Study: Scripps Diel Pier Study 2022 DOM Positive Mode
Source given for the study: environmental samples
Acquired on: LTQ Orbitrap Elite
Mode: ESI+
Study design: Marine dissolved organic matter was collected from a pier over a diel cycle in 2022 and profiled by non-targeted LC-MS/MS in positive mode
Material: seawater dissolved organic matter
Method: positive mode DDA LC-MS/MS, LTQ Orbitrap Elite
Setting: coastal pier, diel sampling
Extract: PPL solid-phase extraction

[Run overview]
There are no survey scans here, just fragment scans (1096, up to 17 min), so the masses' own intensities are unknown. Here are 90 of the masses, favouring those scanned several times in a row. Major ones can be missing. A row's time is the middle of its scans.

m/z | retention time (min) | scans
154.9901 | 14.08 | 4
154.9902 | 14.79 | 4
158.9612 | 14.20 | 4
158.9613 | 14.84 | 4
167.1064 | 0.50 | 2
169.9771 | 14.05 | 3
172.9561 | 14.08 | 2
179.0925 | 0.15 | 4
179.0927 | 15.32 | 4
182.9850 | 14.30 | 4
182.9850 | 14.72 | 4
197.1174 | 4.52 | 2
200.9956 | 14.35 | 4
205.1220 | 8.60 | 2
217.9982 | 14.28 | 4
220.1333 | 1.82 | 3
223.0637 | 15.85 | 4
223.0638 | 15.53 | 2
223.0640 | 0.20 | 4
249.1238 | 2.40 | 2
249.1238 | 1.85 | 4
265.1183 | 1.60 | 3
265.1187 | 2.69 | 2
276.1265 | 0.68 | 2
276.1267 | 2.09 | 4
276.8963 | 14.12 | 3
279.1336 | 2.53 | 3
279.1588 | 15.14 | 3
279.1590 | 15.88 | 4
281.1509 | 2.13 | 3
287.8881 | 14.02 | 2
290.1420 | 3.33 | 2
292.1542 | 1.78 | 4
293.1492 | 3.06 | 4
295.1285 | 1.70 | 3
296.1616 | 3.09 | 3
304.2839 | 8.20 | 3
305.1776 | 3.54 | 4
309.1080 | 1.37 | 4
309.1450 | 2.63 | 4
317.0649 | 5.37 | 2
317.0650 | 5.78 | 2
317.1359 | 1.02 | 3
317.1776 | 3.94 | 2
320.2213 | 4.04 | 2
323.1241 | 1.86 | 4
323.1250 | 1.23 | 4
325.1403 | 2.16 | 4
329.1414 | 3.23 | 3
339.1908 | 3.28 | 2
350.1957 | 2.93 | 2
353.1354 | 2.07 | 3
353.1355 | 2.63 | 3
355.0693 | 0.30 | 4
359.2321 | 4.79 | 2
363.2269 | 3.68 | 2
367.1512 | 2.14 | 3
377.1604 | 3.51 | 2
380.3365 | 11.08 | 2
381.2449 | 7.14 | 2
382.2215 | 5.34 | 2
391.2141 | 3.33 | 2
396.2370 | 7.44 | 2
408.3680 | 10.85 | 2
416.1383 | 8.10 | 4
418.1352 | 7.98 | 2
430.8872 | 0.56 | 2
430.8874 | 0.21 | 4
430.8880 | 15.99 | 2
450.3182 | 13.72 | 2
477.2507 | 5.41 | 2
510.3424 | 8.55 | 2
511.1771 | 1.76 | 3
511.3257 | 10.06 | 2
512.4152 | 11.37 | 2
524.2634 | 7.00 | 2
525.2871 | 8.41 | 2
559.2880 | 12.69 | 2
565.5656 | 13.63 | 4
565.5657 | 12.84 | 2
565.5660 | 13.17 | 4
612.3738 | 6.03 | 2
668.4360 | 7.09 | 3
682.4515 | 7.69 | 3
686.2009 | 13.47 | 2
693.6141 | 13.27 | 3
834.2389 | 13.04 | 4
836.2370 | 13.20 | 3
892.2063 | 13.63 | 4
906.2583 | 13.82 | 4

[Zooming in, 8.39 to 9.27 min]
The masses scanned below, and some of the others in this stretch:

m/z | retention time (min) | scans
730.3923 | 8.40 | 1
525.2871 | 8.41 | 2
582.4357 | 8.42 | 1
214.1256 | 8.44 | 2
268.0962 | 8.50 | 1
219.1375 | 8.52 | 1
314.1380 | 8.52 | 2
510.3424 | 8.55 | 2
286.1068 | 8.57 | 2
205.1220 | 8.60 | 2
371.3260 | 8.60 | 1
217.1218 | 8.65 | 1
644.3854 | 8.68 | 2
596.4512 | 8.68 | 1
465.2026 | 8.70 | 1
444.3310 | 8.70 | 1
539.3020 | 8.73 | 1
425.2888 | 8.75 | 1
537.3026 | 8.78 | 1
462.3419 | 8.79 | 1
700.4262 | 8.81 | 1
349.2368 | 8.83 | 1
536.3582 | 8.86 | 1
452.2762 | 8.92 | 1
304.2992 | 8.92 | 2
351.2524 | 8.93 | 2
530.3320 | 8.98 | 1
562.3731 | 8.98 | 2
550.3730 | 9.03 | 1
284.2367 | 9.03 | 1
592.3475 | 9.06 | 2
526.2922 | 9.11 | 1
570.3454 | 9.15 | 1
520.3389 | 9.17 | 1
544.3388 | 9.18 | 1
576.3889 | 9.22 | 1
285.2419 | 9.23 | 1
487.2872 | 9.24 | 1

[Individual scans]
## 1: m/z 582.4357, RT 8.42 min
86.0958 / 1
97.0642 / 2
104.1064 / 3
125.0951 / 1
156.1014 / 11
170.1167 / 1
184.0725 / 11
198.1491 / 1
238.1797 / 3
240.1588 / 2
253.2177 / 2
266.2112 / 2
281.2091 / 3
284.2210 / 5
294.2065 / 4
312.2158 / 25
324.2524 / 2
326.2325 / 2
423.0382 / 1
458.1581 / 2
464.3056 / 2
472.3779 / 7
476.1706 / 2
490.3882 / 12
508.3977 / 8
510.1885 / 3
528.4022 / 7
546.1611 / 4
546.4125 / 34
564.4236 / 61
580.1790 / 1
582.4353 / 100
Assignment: Ion formula probably C33H60NO7+.
Fragment ions:
104.1064 C5H14NO+
156.1014 C8H14NO2+
238.1797 C14H24NO2+
281.2091 C17H29O3+
284.2210 C16H30NO3+
312.2158 C17H30NO4+
472.3779 C30H50NO3+
490.3882 C30H52NO4+ (loss of C3H8O3)
508.3977 C30H54NO5+ (loss of C3H6O2)
528.4022 C33H54NO4+ (loss of 3 H2O)
546.4125 C33H56NO5+ (loss of 2 H2O)
564.4236 C33H58NO6+ (loss of H2O)
582.4353 precursor

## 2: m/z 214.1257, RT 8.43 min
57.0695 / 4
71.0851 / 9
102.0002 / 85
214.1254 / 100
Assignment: C11H19NOS, seen as [M+H]+; assigned to Octhilinone, CCCCCCCCn1sccc1=O.
Fragment ions:
57.0695 C4H9+
71.0851 C5H11+
102.0002 C3H4NOS+
214.1254 precursor
Chance of each structure for C11H19NOS [M+H]+:
Octhilinone, CCCCCCCCn1sccc1=O (0.97)
none of these (0.03)

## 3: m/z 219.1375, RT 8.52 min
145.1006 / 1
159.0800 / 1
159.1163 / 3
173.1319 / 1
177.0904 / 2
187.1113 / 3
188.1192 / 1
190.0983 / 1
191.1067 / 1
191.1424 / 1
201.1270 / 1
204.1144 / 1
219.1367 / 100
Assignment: Ion formula C14H19O2+; adduct and structure open.
Fragment ions:
145.1006 C11H13+ (loss of C3H6O2)
159.0800 C11H11O+ (loss of C3H8O)
159.1163 C12H15+ (loss of C2H4O2)
173.1319 C13H17+ (loss of CH2O2)
177.0904 C11H13O2+ (loss of C3H6)
187.1113 C13H15O+ (loss of CH4O)
188.1192 C13H16O+•
190.0983 C12H14O2+•
191.1067 C12H15O2+ (loss of C2H4)
191.1424 C13H19O+ (loss of CO)
201.1270 C14H17O+ (loss of H2O)
204.1144 C13H16O2+•
219.1367 precursor

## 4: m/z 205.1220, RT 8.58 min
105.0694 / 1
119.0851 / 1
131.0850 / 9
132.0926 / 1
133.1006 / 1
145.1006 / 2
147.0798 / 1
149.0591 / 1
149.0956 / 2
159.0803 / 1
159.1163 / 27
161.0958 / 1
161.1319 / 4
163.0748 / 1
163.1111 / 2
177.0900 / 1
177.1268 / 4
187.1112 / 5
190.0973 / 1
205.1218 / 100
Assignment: Ion formula C13H17O2+; adduct and structure open.
Fragment ions:
119.0851 C9H11+ (loss of C4H6O2)
131.0850 C10H11+ (loss of C3H6O2)
145.1006 C11H13+ (loss of C2H4O2)
149.0956 C10H13O+ (loss of C3H4O)
159.1163 C12H15+ (loss of CH2O2)
161.1319 C12H17+ (loss of CO2)
163.0748 C10H11O2+ (loss of C3H6)
163.1111 C11H15O+ (loss of C2H2O)
177.1268 C12H17O+ (loss of CO)
187.1112 C13H15O+ (loss of H2O)
205.1218 precursor

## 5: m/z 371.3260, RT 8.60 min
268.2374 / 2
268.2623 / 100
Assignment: Ion formula C21H43N2O3+; adduct and structure open.
Fragment ions:
268.2623 C17H34NO+

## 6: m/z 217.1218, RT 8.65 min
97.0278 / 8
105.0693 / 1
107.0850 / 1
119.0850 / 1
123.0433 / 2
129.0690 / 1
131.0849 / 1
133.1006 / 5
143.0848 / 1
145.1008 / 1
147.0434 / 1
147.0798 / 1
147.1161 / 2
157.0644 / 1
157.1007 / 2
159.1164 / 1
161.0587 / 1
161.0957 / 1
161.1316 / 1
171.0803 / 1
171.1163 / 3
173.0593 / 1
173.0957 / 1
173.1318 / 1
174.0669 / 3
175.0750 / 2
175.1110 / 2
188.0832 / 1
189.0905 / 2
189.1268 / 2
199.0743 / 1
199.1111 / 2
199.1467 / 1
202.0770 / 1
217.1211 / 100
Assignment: Ion formula C14H17O2+; adduct and structure open.
Fragment ions:
97.0278 C5H5O2+
105.0693 C8H9+
107.0850 C8H11+
119.0850 C9H11+ (loss of C5H6O2)
123.0433 C7H7O2+ (loss of C7H10)
129.0690 C10H9+ (loss of C4H8O2)
131.0849 C10H11+ (loss of C4H6O2)
133.1006 C10H13+ (loss of C4H4O2)
143.0848 C11H11+ (loss of C3H6O2)
145.1008 C11H13+ (loss of C3H4O2)
147.0434 C9H7O2+ (loss of C5H10)
147.0798 C10H11O+ (loss of C4H6O)
147.1161 C11H15+ (loss of C3H2O2)
157.0644 C11H9O+ (loss of C3H8O)
157.1007 C12H13+ (loss of C2H4O2)
159.1164 C12H15+ (loss of C2H2O2)
161.0587 C10H9O2+ (loss of C4H8)
161.0957 C11H13O+ (loss of C3H4O)
161.1316 C12H17+ (loss of C2O2)
171.0803 C12H11O+ (loss of C2H6O)
171.1163 C13H15+ (loss of CH2O2)
173.0593 C11H9O2+ (loss of C3H8)
173.0957 C12H13O+ (loss of C2H4O)
173.1318 C13H17+ (loss of CO2)
174.0669 C11H10O2+•
175.0750 C11H11O2+ (loss of C3H6)
175.1110 C12H15O+ (loss of C2H2O)
188.0832 C12H12O2+•
189.0905 C12H13O2+ (loss of C2H4)
189.1268 C13H17O+ (loss of CO)
199.1111 C14H15O+ (loss of H2O)
217.1211 precursor

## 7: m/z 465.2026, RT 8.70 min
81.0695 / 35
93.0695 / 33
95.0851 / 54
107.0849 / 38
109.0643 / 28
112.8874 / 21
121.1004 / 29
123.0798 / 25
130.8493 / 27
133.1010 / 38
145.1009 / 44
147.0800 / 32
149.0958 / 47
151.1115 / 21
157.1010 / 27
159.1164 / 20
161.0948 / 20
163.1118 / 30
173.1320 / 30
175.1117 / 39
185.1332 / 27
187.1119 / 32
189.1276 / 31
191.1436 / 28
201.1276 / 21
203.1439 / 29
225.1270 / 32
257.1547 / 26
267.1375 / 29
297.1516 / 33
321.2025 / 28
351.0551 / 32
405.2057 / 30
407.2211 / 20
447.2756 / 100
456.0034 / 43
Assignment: Small ions: 173.1320 C13H17+, 159.1164 C12H15+, 157.1010 C12H13+, 151.1115 C10H15O+, 149.0958 C10H13O+, 145.1009 C11H13+, 133.1010 C10H13+, 123.0798 C8H11O+, 121.1004 C9H13+, 109.0643 C7H9O+, 107.0849 C8H11+, 95.0851 C7H11+, 93.0695 C7H9+, 81.0695 C6H9+.

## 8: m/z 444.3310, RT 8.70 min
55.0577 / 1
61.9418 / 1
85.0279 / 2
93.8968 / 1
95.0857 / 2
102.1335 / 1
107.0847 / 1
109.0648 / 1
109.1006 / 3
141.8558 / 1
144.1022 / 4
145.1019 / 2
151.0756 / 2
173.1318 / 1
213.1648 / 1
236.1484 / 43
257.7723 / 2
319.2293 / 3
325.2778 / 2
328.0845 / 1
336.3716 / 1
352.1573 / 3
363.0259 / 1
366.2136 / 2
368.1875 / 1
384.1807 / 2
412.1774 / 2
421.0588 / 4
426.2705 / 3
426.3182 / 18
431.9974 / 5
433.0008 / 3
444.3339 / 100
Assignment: Fragments are those of a lyso-DGTS or lyso-DGTA betaine lipid. Mass fits LDGTS 14:1, C24H45NO6, as [M+H]+. The chain is known only by its carbons and double bonds.
Fragment ions:
95.0857 C7H11+
109.1006 C8H13+
144.1022 C7H14NO2+
151.0756 C9H11O2+
236.1484 C10H22NO5+
444.3339 precursor

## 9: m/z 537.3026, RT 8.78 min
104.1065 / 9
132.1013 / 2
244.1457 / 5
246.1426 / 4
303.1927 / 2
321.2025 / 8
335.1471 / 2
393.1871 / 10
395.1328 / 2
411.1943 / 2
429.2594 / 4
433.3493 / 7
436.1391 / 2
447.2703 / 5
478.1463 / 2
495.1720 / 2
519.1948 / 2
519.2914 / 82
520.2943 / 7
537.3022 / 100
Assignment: Ion C27H46NaO9+, likely [M+Na]+ of C27H46O9; structure open.
Fragment ions:
321.2025 C17H30NaO4+
393.1871 C19H30NaO7+
429.2594 C24H38NaO5+
447.2703 C24H40NaO6+ (loss of C3H6O3)
519.2914 C27H44NaO8+ (loss of H2O)
537.3022 precursor

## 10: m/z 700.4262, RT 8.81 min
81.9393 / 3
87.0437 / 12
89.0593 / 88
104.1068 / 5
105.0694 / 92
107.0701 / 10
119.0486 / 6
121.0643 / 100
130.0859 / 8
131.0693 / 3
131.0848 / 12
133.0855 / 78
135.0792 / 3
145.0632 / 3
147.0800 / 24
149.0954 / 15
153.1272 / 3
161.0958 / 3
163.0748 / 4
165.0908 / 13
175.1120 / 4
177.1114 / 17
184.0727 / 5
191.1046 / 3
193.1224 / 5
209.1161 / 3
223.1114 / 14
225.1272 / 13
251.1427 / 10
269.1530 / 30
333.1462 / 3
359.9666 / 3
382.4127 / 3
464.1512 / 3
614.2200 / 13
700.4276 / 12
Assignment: Ion C36H62NO12+, likely [M+NH4]+ of C36H58O12; structure open.
Fragment ions:
87.0437 C4H7O2+
89.0593 C4H9O2+
105.0694 C8H9+
107.0701 C4H11O3+
119.0486 C8H7O+
121.0643 C8H9O+
131.0848 C10H11+
133.0855 C6H13O3+
147.0800 C10H11O+
149.0954 C10H13O+
165.0908 C10H13O2+
175.1120 C12H15O+
177.1114 C8H17O4+
193.1224 C12H17O2+
223.1114 C16H15O+
225.1272 C16H17O+
251.1427 C18H19O+
269.1530 C18H21O2+
700.4276 precursor

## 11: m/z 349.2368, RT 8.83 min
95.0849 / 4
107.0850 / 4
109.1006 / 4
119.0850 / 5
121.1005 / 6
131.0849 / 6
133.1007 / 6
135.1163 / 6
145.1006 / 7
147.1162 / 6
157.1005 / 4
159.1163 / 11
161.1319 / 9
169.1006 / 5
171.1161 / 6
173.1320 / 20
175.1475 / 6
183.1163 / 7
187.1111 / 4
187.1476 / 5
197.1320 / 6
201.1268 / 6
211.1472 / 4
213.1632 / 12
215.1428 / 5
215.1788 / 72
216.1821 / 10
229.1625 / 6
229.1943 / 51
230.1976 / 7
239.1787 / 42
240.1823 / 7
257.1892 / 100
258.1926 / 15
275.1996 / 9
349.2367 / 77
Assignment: Ion C21H33O4+, likely [M+H]+ of C21H32O4; structure open.
Fragment ions:
95.0849 C7H11+
119.0850 C9H11+
121.1005 C9H13+
131.0849 C10H11+
133.1007 C10H13+
135.1163 C10H15+
145.1006 C11H13+
147.1162 C11H15+
157.1005 C12H13+
159.1163 C12H15+
161.1319 C12H17+
169.1006 C13H13+
171.1161 C13H15+
173.1320 C13H17+
175.1475 C13H19+
183.1163 C14H15+
187.1111 C13H15O+
187.1476 C14H19+
201.1268 C14H17O+
213.1632 C16H21+
215.1428 C15H19O+
215.1788 C16H23+
229.1943 C17H25+
239.1787 C18H23+
257.1892 C18H25O+ (loss of C3H8O3)
275.1996 C18H27O2+ (loss of C3H6O2)
349.2367 precursor

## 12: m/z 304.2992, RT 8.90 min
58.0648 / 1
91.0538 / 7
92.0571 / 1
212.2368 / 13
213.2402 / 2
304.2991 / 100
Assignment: [M]+ of C21H38N: Benzododecinium, CCCCCCCCCCCC[N+](C)(C)Cc1ccccc1, or an isomer much like it. Likely class: Benzene and substituted derivatives.
Fragment ions:
58.0648 C3H8N+
91.0538 C7H7+
212.2368 C14H30N+ (loss of C7H8)
304.2991 precursor

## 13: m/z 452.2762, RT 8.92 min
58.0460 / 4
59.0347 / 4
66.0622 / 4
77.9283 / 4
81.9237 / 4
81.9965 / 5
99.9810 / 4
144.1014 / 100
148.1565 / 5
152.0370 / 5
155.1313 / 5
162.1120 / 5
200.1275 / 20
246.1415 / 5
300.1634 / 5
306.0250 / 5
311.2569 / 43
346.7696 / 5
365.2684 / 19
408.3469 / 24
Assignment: Level 3: LPE 16:1 | C21H42NO7P | [M+H]+. Double-bond position and branching are not determined.
Fragment ions:
144.1014 C7H14NO2+
162.1120 C7H16NO3+
200.1275 C10H18NO3+
311.2569 C19H35O3+

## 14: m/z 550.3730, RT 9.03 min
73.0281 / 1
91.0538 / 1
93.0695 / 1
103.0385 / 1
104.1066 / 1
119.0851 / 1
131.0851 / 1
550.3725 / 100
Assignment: Formula only (level 4): ion C31H52NO7+; adduct uncertain.
Fragment ions:
73.0281 C3H5O2+
91.0538 C7H7+
93.0695 C7H9+
103.0385 C4H7O3+
104.1066 C5H14NO+
119.0851 C9H11+
131.0851 C10H11+
550.3725 precursor

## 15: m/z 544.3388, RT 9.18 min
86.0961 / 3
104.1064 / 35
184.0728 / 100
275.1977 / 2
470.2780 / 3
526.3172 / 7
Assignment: LPC 20:4, C28H50NO7P, [M+H]+; lysophosphatidylcholine by its class-specific fragments. The chain is known only by its carbons and double bonds.
Fragment ions:
104.1064 C5H14NO+
184.0728 C5H15NO4P+

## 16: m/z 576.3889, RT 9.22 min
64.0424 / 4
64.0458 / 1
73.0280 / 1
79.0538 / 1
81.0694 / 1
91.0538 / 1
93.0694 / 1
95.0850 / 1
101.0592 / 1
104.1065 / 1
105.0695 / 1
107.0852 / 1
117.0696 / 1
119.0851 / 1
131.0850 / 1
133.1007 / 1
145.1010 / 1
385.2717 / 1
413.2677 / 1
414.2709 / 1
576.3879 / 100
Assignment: Ion formula probably C33H54NO7+. This scan alone may not settle the call.
Fragment ions:
73.0280 C3H5O2+
79.0538 C6H7+
81.0694 C6H9+
91.0538 C7H7+
93.0694 C7H9+
95.0850 C7H11+
101.0592 C5H9O2+
104.1065 C5H14NO+
105.0695 C8H9+
107.0852 C8H11+
117.0696 C9H9+
119.0851 C9H11+
131.0850 C10H11+
133.1007 C10H13+
145.1010 C11H13+
385.2717 C25H37O3+
413.2677 C26H37O4+
576.3879 precursor

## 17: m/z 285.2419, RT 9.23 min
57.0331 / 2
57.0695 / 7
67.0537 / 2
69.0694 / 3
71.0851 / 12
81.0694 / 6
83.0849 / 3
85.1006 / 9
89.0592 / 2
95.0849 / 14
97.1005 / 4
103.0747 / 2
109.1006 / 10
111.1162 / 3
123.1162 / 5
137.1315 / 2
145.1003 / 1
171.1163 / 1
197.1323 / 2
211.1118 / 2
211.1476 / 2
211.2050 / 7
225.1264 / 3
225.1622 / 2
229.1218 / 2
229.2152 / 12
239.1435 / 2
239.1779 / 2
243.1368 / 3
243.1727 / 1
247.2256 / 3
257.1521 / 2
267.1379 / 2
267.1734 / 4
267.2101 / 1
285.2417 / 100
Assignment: Ion formula C17H33O3+; adduct and structure open.
Fragment ions:
57.0331 C3H5O+
57.0695 C4H9+
67.0537 C5H7+
69.0694 C5H9+
71.0851 C5H11+
81.0694 C6H9+
83.0849 C6H11+
85.1006 C6H13+
95.0849 C7H11+
97.1005 C7H13+
103.0747 C5H11O2+
109.1006 C8H13+
111.1162 C8H15+
123.1162 C9H15+
137.1315 C10H17+
145.1003 C11H13+
211.2050 C14H27O+ (loss of C3H6O2)
229.2152 C14H29O2+ (loss of C3H4O)
247.2256 C14H31O3+ (loss of C3H2)
285.2417 precursor

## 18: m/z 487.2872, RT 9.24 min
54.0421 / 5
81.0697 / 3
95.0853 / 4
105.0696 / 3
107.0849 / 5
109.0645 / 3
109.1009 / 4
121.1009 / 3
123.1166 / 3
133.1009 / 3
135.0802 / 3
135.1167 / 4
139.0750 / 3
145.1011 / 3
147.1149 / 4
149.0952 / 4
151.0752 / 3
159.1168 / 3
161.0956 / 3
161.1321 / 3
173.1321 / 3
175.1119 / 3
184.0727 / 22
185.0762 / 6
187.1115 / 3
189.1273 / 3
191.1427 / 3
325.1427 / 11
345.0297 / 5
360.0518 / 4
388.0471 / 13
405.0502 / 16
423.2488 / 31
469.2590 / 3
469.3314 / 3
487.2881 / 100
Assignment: Small ions: 173.1321 C13H17+, 161.1321 C12H17+, 151.0752 C9H11O2+, 149.0952 C10H13O+, 145.1011 C11H13+, 139.0750 C8H11O2+, 135.1167 C10H15+, 135.0802 C9H11O+, 133.1009 C10H13+, 123.1166 C9H15+, 121.1009 C9H13+, 109.1009 C8H13+, 109.0645 C7H9O+, 107.0849 C8H11+, 105.0696 C8H9+, 95.0853 C7H11+, 81.0697 C6H9+.

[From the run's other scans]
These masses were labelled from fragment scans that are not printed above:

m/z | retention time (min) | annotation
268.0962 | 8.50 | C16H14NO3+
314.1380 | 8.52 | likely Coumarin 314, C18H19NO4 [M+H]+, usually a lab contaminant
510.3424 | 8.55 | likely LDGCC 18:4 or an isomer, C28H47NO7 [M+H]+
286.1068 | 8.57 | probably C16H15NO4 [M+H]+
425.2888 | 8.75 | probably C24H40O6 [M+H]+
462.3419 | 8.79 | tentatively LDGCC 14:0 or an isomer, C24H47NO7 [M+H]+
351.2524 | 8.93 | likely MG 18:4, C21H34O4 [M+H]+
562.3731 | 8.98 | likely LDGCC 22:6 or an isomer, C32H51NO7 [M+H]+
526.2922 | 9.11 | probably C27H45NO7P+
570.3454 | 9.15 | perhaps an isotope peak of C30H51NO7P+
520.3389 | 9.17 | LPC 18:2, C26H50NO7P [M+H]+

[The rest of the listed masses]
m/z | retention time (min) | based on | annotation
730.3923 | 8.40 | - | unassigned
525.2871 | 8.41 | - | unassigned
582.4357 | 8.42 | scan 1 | tentatively C33H60NO7+
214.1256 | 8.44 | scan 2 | Octhilinone, C11H19NOS [M+H]+, usually a lab contaminant
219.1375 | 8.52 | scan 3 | C14H19O2+
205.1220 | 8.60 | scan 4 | C13H17O2+
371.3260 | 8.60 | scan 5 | C21H43N2O3+
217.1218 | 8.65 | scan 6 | C14H17O2+
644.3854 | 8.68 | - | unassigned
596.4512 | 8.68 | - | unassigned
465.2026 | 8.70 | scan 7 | unassigned
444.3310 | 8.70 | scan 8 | LDGTS 14:1, C24H45NO6 [M+H]+
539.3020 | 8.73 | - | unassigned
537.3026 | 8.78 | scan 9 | probably C27H46O9 [M+Na]+
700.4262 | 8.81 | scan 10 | probably C36H58O12 [M+NH4]+
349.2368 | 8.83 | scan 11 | probably C21H32O4 [M+H]+
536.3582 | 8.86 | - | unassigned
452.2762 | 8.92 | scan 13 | LPE 16:1, C21H42NO7P [M+H]+
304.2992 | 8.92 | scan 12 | Benzododecinium or an isomer, C21H38N [M]+, usually a lab contaminant
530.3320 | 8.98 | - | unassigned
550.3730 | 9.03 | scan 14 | C31H52NO7+
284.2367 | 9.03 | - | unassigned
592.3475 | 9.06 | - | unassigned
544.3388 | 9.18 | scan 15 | LPC 20:4, C28H50NO7P [M+H]+
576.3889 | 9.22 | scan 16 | tentatively C33H54NO7+
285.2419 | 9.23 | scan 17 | C17H33O3+
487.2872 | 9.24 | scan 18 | unassigned